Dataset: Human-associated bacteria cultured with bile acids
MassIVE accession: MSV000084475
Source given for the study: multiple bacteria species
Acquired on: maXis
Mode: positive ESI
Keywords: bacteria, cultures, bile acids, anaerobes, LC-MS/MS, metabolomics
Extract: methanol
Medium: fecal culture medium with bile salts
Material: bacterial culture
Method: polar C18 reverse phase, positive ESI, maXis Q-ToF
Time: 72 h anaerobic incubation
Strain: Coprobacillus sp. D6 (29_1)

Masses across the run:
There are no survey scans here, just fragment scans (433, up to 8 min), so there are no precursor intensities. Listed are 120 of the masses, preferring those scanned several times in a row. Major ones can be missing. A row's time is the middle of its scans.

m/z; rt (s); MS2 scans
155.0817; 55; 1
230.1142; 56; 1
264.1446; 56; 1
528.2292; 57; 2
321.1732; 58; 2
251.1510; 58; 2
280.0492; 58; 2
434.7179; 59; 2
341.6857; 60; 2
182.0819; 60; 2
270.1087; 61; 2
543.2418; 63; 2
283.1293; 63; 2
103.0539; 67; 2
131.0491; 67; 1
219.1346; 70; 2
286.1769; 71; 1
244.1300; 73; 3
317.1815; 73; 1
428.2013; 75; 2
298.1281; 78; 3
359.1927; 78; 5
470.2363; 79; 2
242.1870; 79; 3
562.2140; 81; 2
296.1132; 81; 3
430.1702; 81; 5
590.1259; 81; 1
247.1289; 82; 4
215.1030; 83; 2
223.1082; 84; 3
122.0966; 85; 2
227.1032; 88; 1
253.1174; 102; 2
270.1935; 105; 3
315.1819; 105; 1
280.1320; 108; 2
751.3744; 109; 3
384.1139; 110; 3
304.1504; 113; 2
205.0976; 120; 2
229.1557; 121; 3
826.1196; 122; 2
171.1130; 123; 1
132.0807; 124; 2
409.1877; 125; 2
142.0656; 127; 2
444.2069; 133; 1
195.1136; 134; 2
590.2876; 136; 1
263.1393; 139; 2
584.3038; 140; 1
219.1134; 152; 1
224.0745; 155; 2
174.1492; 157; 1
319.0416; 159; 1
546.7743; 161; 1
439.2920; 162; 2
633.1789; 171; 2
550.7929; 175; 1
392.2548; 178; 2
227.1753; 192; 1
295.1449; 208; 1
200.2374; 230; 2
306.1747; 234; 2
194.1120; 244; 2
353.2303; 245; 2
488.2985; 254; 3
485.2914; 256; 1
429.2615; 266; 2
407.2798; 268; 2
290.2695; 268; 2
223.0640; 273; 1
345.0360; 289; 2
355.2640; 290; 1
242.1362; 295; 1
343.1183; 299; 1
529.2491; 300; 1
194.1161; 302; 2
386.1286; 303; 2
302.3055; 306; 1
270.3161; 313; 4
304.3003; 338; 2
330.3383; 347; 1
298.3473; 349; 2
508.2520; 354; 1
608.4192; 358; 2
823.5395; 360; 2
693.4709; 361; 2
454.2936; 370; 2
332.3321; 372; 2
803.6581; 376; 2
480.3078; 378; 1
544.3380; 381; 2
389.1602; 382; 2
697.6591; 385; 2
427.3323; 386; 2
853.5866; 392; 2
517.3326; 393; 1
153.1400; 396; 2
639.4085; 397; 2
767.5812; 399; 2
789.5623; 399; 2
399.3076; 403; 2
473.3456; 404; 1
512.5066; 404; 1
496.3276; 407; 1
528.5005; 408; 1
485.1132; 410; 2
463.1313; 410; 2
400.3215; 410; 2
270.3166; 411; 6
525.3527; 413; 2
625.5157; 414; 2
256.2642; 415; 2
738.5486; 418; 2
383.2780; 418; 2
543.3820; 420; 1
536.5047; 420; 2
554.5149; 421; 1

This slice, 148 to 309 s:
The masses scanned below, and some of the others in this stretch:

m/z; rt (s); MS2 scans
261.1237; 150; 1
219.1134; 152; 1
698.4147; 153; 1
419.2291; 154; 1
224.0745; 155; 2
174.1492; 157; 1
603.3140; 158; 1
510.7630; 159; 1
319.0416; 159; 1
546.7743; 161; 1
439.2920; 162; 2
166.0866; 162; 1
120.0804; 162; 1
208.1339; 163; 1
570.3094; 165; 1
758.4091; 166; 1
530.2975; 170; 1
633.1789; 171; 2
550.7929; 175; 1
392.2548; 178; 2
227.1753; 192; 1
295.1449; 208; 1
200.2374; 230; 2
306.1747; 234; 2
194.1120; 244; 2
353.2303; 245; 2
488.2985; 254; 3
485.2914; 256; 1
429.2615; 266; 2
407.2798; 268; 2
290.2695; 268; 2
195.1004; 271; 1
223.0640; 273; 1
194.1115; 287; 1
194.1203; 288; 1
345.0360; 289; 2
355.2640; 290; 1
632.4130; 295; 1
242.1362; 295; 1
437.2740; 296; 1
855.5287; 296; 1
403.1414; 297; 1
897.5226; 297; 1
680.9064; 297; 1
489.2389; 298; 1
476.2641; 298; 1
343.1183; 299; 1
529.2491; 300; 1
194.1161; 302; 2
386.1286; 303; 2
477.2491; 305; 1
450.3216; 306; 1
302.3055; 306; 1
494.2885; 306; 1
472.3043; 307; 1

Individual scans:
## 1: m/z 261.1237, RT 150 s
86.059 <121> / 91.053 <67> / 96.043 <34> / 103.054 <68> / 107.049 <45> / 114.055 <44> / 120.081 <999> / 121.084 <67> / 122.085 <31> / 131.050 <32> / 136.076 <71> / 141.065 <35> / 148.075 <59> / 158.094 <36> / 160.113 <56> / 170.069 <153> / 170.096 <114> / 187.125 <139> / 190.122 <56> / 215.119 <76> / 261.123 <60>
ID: Tentatively cyclo(Phe-4-Hyp), O=C1C(Cc2ccccc2)N=C(O)C2CC(O)CN12 (C14H16N2O3, [M+H]+). Likely class: Carboxylic acids and derivatives.
Peaks: 261.123 C14H17N2O3+ (precursor); 215.119 C13H15N2O+ (loss of CH2O2); 190.122 C12H16NO+ (loss of C2HNO2); 170.096 C12H12N+ (loss of C2H5NO3); 170.069 C7H10N2O3+•; 136.076 C8H10NO+; 120.081 C8H10N+; 114.055 C5H8NO2+; 107.049 C7H7O+; 103.054 C8H7+; 91.053 C7H7+; 86.059 C4H8NO+
Candidates for C14H16N2O3 [M+H]+, with the chance of each: cyclo(Phe-4-Hyp), O=C1C(Cc2ccccc2)N=C(O)C2CC(O)CN12, p=53%; cyclo(-L-Phe-D-6-Hyp), O=C1C(Cc2ccccc2)N=C(O)C2(O)CCCN12, p=12%; 3S-hydroxylcyclo(S-Pro-S-Phe), O=C1NC(Cc2ccccc2)C(=O)N2C(O)CCC12, p=7%; O=C1NC(Cc2ccccc2)C(=O)N2CCC(O)C12, p=4%; other, p=24%

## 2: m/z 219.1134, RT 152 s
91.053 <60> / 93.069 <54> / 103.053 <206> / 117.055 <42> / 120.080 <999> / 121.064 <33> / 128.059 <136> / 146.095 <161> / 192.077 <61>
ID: Likely formula C12H14N2O2 ([M+H]+, ion C12H15N2O2+). Likely class: Carboxylic acids and derivatives. A better scan would help confirm this.
Peaks: 120.080 C8H10N+ (loss of C4H5NO2); 103.053 C8H7+
Candidates for C12H14N2O2 [M+H]+, with the chance of each: Cyclo(L-Phe-Ala), CC1NC(=O)C(Cc2ccccc2)NC1=O, p=47%; other, p=53%

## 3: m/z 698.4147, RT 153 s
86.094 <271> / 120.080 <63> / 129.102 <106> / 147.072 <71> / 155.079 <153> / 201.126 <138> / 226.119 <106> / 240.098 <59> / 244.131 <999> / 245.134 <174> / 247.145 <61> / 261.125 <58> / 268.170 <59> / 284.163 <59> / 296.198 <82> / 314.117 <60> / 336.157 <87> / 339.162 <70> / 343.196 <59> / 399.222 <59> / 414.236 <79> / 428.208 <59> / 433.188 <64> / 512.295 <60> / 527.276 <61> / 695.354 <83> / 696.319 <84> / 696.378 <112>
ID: By mass alone: 120.080 C8H10N+. No confident formula. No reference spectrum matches.

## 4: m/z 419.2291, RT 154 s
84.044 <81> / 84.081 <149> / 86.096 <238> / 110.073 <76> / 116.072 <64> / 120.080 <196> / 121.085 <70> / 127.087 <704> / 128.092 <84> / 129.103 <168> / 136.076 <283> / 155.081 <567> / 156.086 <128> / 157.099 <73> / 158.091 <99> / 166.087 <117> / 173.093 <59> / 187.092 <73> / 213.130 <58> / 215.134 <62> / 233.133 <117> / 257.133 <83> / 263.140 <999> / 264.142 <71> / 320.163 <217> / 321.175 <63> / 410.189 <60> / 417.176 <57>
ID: Ion formula probably C21H31N4O5+.
Peaks: 263.140 C14H19N2O3+; 233.133 C18H17+; 173.093 C7H13N2O3+; 166.087 C9H12NO2+; 158.091 C6H12N3O2+; 155.081 C7H11N2O2+; 136.076 C8H10NO+; 129.103 C6H13N2O+; 127.087 C6H11N2O+; 120.080 C8H10N+; 86.096 C5H12N+; 84.081 C5H10N+; 84.044 C4H6NO+

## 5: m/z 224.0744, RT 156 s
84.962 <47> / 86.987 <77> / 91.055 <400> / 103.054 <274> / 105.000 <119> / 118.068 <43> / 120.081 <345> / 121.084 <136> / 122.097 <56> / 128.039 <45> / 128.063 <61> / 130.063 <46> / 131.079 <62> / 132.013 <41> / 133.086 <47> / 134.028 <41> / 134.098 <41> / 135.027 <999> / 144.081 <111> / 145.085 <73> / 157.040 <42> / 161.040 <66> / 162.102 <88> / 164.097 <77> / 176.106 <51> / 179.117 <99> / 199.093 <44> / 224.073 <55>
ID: Tentatively 2-benzyl-1,3-thiazolidine-4-carboxylic acid, O=C(O)C1CSC(Cc2ccccc2)N1 (C11H13NO2S, [M+H]+). Likely class: Carboxylic acids and derivatives. A better scan would help confirm this.
Peaks: 224.073 C11H14NO2S+ (precursor); 144.081 C10H10N+ (loss of CH4O2S); 135.027 C8H7S+ (loss of C3H7NO2); 122.097 C8H12N+; 120.081 C8H10N+; 105.000 C3H5O2S+; 103.054 C8H7+
Candidates for C11H13NO2S [M+H]+, with the chance of each: 2-benzyl-1,3-thiazolidine-4-carboxylic acid, O=C(O)C1CSC(Cc2ccccc2)N1, p=62%; 2-(4-methylphenyl)-1,3-thiazolidine-4-carboxylic acid, Cc1ccc(C2NC(C(=O)O)CS2)cc1, p=4%; other, p=34%

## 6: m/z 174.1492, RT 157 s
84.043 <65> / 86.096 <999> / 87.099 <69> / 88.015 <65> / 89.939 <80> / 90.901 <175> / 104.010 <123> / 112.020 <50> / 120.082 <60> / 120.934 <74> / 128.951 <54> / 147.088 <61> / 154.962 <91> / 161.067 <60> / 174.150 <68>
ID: Likely formula C9H19NO2 ([M+H]+, ion C9H20NO2+). A better scan would help confirm this.
Peaks: 174.150 C9H20NO2+ (precursor); 86.096 C5H12N+ (loss of C4H8O2)

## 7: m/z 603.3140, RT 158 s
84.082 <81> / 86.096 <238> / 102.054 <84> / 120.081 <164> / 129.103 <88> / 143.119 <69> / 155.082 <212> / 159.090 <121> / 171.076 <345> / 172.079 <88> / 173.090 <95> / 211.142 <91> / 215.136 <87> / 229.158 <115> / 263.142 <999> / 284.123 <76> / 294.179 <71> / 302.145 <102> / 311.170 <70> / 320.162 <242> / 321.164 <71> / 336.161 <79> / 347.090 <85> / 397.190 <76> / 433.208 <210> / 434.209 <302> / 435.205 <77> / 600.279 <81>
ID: Likely formula C29H42N6O8 ([M+H]+, ion C29H43N6O8+). Likely class: Carboxylic acids and derivatives. A better scan would help confirm this.
Peaks: 433.208 C21H29N4O6+; 397.190 C26H25N2O2+; 336.161 C21H22NO3+; 302.145 C11H20N5O5+; 284.123 C12H18N3O5+; 263.142 C19H19O+; 229.158 C16H21O+; 171.076 C7H11N2O3+; 155.082 C7H11N2O2+; 143.119 C7H15N2O+; 129.103 C6H13N2O+; 120.081 C8H10N+; 86.096 C5H12N+

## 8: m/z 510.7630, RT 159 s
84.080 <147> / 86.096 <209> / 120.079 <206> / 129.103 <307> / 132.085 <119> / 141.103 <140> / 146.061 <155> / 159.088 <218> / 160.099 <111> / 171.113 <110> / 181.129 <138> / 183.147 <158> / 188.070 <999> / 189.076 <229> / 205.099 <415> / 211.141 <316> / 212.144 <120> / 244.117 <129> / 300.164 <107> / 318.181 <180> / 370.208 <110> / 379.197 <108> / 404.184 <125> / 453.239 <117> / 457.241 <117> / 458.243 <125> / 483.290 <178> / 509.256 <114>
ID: By mass alone: 141.103 C7H13N2O+, 129.103 C6H13N2O+, 86.096 C5H12N+, 84.080 C5H10N+. No confident formula. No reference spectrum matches.

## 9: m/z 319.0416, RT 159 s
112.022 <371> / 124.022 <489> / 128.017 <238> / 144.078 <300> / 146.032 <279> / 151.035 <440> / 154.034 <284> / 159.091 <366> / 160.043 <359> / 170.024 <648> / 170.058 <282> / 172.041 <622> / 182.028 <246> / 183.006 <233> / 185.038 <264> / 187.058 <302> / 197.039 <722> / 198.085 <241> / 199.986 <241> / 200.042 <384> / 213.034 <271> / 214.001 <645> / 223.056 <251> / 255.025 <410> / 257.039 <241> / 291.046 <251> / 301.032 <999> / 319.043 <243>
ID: Ion formula probably C11H15N2O5S2+. A better scan would help confirm this.
Peaks: 319.043 C11H15N2O5S2+ (precursor); 301.032 C11H13N2O4S2+ (loss of H2O); 291.046 C10H15N2O4S2+ (loss of CO); 255.025 C10H11N2O2S2+ (loss of CH2O2 + H2O); 213.034 C8H9N2O3S+; 185.038 C7H9N2O2S+; 183.006 C3H7N2O5S+; 182.028 C8H8NO2S+; 170.058 C8H10O4+•; 160.043 C6H10NO2S+; 151.035 C3H7N2O5+; 128.017 C5H6NOS+; 124.022 C6H6NS+; 112.022 C5H6NS+

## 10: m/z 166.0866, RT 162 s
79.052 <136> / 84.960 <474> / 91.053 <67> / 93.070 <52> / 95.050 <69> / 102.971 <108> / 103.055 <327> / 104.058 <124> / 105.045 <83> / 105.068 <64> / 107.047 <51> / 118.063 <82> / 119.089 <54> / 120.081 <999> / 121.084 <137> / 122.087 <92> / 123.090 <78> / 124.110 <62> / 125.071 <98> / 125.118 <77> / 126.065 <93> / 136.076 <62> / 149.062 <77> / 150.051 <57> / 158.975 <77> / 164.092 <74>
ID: Likely formula C9H11NO2 ([M+H]+, ion C9H12NO2+).
Peaks: 136.076 C8H10NO+ (loss of CH2O); 120.081 C8H10N+ (loss of CH2O2); 103.055 C8H7+ (loss of CH5NO2); 93.070 C7H9+ (loss of C2H3NO2)
Candidates for C9H11NO2 [M+H]+, with the chance of each: Phenylalanine, NC(Cc1ccccc1)C(=O)O, p=26%; other, p=74%

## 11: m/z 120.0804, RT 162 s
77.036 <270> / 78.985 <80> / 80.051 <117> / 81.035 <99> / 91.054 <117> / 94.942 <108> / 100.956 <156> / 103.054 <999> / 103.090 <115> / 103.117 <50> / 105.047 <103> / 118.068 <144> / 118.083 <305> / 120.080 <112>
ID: Composition C8H10N+; not identified further. A better scan would help confirm this. Some main peaks are unassigned, so the spectrum may be mixed.

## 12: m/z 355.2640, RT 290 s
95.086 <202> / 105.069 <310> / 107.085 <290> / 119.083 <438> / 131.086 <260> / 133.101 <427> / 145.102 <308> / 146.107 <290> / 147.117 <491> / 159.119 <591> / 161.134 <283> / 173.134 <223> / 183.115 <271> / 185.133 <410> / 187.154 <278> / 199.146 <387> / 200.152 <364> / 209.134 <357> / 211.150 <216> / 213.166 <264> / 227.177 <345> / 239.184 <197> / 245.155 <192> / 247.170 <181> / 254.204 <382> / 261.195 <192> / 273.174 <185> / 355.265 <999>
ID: Composition C24H35O2+; not identified further.

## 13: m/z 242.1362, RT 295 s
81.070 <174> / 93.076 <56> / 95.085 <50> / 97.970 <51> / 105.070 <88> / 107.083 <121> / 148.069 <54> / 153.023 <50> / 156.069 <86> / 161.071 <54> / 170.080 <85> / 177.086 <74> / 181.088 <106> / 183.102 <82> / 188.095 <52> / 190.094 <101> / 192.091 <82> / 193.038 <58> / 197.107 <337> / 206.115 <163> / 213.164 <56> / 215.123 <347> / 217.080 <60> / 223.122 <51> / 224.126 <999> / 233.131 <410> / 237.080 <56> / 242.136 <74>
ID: Neutral losses: H2O to 224.126, 2 H2O to 206.115. By mass alone: 95.085 C7H11+. No confident formula. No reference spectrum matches.

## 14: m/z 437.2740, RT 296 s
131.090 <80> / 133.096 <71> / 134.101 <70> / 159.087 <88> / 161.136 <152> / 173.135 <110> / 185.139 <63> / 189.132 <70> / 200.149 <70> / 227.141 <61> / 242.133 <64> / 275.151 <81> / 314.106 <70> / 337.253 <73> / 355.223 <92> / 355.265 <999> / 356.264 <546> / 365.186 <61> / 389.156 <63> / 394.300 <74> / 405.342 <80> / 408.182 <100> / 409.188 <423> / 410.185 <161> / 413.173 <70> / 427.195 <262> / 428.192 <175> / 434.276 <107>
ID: Ion formula probably C25H41O4S+. A better scan would help confirm this. Some main peaks are unassigned, so the spectrum may be mixed.

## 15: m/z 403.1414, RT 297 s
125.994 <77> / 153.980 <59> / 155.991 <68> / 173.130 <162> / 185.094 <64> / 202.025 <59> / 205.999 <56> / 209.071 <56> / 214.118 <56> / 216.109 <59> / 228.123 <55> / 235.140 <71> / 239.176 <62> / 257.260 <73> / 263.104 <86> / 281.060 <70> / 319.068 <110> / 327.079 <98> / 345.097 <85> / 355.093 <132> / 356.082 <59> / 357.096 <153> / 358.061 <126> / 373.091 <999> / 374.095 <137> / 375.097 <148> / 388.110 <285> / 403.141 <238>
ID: Likely formula C21H22O8 ([M+H]+, ion C21H23O8+). Likely class: Flavonoids. A better scan would help confirm this.
Peaks: 403.141 C21H23O8+ (precursor); 373.091 C19H17O8+ (loss of C2H6); 357.096 C19H17O7+ (loss of C2H6O); 345.097 C18H17O7+ (loss of C3H6O)

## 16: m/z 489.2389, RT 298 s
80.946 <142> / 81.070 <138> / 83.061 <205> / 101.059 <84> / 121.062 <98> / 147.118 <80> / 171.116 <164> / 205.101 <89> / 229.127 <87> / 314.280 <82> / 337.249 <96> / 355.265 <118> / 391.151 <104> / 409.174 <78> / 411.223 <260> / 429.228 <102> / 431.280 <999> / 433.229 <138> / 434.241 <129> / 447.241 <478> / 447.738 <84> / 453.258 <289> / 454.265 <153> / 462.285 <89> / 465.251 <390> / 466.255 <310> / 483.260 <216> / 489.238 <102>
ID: By mass alone: 171.116 C13H15+, 83.061 C4H7N2+, 81.070 C6H9+. No confident formula. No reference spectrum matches.

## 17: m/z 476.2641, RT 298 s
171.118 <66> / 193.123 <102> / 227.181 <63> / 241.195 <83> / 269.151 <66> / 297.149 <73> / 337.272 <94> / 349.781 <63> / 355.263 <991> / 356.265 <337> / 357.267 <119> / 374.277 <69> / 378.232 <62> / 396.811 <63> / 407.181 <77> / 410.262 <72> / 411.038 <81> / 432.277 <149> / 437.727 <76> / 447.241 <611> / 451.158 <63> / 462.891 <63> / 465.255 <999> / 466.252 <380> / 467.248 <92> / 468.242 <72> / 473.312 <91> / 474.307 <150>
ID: By mass alone: 171.118 C13H15+. No confident formula. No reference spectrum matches.

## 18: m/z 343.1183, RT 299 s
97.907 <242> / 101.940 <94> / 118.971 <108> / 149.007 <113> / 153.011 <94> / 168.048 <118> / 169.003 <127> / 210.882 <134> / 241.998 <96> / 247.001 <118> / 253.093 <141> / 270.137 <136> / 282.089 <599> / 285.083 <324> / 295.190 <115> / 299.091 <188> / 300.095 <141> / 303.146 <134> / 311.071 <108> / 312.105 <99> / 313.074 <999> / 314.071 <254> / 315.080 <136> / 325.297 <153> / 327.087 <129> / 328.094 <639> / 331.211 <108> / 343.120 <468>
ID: Likely formula C19H18O6 ([M+H]+, ion C19H19O6+). Some main peaks are unassigned, so the spectrum may be mixed.

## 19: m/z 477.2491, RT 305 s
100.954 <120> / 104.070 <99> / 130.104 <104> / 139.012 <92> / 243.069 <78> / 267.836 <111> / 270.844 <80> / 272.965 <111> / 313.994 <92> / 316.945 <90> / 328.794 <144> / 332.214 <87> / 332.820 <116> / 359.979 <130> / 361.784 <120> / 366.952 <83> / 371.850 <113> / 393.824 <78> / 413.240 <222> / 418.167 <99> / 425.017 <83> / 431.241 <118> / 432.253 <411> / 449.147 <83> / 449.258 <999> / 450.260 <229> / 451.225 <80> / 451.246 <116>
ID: Ion formula probably C27H33N4O4+. A better scan would help confirm this.

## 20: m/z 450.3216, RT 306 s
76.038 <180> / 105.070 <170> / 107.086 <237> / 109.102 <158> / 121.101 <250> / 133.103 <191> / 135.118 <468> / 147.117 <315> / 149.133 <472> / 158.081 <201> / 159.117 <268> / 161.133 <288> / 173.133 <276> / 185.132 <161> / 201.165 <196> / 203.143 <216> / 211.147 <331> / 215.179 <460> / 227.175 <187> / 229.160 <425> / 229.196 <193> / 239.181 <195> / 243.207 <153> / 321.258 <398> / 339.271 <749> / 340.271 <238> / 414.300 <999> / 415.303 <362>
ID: glycodeoxycholic acid, CC(CCC(=O)NCC(=O)O)C1CCC2C3CCC4CC(O)CCC4(C)C3CC(O)C12C or a close isomer (C26H43NO5, [M+H]+). Likely class: Steroids and steroid derivatives.
Peaks: 414.300 C26H40NO3+ (loss of 2 H2O); 321.258 C24H33+; 229.196 C17H25+; 229.160 C16H21O+; 215.179 C16H23+; 211.147 C16H19+; 203.143 C14H19O+; 201.165 C15H21+; 185.132 C14H17+; 173.133 C13H17+; 161.133 C12H17+; 159.117 C12H15+; 158.081 C7H12NO3+; 149.133 C11H17+; 147.117 C11H15+; 135.118 C10H15+; 121.101 C9H13+; 109.102 C8H13+; 107.086 C8H11+; 105.070 C8H9+; 76.038 C2H6NO2+
Candidates for C26H43NO5 [M+H]+, with the chance of each: glycodeoxycholic acid, CC(CCC(=O)NCC(=O)O)C1CCC2C3CCC4CC(O)CCC4(C)C3CC(O)C12C, p=47%; Glycoursodeoxycholic acid, CC(CCC(=O)NCC(=O)O)C1CCC2C3C(O)CC4CC(O)CCC4(C)C3CCC12C, p=11%; Glycohyodeoxycholic acid, CC(CCC(=O)NCC(=O)O)C1CCC2C3CC(O)C4CC(O)CCC4(C)C3CCC12C, p=5%; other, p=37%

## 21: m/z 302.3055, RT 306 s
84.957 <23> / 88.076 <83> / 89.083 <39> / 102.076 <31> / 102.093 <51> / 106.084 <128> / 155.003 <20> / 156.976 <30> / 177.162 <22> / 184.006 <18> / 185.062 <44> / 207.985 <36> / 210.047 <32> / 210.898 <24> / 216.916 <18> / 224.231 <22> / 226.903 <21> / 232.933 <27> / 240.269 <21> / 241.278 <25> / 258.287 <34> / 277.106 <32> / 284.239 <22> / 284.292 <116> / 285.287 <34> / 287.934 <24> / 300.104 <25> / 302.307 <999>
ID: Ion formula probably C18H40NO2+.

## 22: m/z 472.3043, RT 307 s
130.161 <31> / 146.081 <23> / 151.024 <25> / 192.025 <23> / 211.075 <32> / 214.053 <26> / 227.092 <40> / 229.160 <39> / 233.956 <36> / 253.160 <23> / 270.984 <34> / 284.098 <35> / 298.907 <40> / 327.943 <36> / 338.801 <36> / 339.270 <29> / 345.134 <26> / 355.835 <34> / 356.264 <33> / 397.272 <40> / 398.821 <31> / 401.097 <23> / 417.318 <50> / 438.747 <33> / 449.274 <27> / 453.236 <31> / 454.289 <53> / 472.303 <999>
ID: Appears at about the same time as scan 20, and the two masses fit one molecule, C26H43NO5, as [M+H]+ there and [M+Na]+ here. The ion is then C26H43NNaO5+.

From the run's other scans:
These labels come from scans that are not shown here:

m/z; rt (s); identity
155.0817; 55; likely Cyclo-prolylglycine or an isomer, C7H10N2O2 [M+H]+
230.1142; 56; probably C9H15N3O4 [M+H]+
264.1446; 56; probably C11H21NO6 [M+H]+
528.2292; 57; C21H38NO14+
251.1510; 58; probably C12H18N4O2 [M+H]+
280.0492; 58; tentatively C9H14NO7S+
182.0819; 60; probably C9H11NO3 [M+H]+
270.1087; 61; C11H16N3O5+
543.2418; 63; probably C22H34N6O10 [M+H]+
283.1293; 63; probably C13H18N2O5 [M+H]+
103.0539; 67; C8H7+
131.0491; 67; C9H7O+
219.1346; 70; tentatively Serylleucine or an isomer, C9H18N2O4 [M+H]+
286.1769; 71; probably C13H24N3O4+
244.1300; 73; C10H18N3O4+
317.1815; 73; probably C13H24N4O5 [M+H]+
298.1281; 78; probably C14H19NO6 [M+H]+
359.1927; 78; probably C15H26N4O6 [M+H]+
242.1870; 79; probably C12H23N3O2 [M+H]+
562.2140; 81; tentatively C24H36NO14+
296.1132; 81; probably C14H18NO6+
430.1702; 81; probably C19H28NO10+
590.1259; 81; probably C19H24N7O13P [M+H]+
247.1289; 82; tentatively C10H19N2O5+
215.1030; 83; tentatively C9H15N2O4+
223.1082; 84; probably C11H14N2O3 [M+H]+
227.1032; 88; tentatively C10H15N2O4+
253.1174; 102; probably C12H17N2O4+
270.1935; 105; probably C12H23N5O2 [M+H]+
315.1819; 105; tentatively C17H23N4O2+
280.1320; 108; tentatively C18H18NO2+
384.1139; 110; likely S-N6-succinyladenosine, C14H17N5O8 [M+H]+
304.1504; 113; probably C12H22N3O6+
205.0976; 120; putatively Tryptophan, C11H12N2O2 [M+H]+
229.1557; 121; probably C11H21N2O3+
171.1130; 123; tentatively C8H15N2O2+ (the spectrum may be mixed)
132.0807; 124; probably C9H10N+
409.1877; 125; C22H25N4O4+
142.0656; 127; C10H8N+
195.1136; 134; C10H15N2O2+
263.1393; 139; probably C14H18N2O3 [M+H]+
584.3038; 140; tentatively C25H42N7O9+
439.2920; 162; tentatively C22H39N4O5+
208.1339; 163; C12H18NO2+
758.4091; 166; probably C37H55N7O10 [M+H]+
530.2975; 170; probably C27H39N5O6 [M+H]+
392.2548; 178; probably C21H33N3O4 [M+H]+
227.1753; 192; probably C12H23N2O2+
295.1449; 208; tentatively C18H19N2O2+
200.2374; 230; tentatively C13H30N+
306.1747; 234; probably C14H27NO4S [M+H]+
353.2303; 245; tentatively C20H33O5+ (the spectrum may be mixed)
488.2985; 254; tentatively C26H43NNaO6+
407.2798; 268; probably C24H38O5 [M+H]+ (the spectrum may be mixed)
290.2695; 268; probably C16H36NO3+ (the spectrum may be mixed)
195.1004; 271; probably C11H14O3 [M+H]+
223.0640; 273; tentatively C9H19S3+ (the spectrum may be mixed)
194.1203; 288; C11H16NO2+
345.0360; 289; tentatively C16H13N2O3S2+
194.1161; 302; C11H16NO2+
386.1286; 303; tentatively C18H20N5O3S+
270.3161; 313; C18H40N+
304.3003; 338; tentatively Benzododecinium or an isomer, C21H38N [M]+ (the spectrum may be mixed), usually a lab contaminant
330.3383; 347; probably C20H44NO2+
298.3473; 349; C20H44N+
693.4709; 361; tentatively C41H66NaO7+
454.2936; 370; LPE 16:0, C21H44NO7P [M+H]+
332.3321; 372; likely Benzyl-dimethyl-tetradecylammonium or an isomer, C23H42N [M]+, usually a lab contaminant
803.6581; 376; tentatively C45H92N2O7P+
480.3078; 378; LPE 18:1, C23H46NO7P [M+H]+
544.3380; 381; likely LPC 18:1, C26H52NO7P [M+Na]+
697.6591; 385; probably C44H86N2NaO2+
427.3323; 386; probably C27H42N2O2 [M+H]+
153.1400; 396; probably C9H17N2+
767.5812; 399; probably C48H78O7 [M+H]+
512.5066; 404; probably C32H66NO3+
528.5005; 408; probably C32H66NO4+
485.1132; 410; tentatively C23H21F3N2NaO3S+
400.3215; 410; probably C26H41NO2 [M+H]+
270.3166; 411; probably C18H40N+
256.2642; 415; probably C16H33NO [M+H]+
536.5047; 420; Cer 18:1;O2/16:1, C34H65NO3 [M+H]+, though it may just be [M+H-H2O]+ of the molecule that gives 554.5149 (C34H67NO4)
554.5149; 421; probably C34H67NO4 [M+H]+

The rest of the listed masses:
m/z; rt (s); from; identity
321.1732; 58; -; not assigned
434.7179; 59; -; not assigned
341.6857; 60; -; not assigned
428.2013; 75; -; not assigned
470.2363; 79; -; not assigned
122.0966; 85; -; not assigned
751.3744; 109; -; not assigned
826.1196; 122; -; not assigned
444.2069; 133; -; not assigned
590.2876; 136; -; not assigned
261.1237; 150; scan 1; tentatively cyclo(Phe-4-Hyp), C14H16N2O3 [M+H]+
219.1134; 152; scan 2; probably C12H14N2O2 [M+H]+
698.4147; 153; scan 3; not assigned
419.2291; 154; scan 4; tentatively C21H31N4O5+
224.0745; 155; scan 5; tentatively 2-benzyl-1,3-thiazolidine-4-carboxylic acid, C11H13NO2S [M+H]+
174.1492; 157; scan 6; probably C9H19NO2 [M+H]+
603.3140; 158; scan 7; probably C29H42N6O8 [M+H]+
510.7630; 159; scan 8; not assigned
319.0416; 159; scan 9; tentatively C11H15N2O5S2+
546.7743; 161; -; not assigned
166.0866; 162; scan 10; probably C9H11NO2 [M+H]+
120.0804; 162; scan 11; probably C8H10N+ (the spectrum may be mixed)
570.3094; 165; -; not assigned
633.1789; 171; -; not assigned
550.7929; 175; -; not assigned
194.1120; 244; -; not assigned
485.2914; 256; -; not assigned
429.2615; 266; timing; probably [M+Na]+ of the molecule that gives 407.2798 (C24H38O5)
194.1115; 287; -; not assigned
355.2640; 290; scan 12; probably C24H35O2+
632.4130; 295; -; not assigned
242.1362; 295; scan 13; not assigned
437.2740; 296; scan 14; tentatively C25H41O4S+ (the spectrum may be mixed)
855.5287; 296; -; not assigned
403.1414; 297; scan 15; probably C21H22O8 [M+H]+
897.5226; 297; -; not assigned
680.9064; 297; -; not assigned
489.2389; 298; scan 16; not assigned
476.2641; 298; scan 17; not assigned
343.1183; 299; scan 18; probably C19H18O6 [M+H]+ (the spectrum may be mixed)
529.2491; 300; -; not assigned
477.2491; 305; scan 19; tentatively C27H33N4O4+
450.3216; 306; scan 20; glycodeoxycholic acid or an isomer, C26H43NO5 [M+H]+
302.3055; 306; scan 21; tentatively C18H40NO2+
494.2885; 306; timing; probably [M+2Na-H]+ of the molecule that gives 450.3216 (glycodeoxycholic acid or an isomer)
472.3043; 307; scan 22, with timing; probably [M+Na]+ of the molecule that gives 450.3216 (glycodeoxycholic acid or an isomer)
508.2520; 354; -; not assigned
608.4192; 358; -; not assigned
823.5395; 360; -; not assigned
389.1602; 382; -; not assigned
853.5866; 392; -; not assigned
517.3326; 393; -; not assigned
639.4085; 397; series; probably an ethoxylated polymer, in a series 44.026 Da apart in neutral mass
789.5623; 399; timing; probably [M+Na]+ of the molecule that gives 767.5812 (C48H78O7)
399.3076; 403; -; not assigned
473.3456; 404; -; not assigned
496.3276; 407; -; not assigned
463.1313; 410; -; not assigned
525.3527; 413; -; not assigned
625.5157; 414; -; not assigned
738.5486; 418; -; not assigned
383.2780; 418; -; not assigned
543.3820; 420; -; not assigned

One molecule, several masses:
- At 268 s, 2 masses probably come from one molecule, C24H38O5: 407.2798 [M+H]+ and 429.2615 [M+Na]+.
- At 306 s, 3 masses probably come from one molecule, glycodeoxycholic acid or an isomer (C26H43NO5): 450.3216 [M+H]+, 472.3043 [M+Na]+ and 494.2885 [M+2Na-H]+.
- At 399 s, 2 masses probably come from one molecule, C48H78O7: 767.5812 [M+H]+ and 789.5623 [M+Na]+.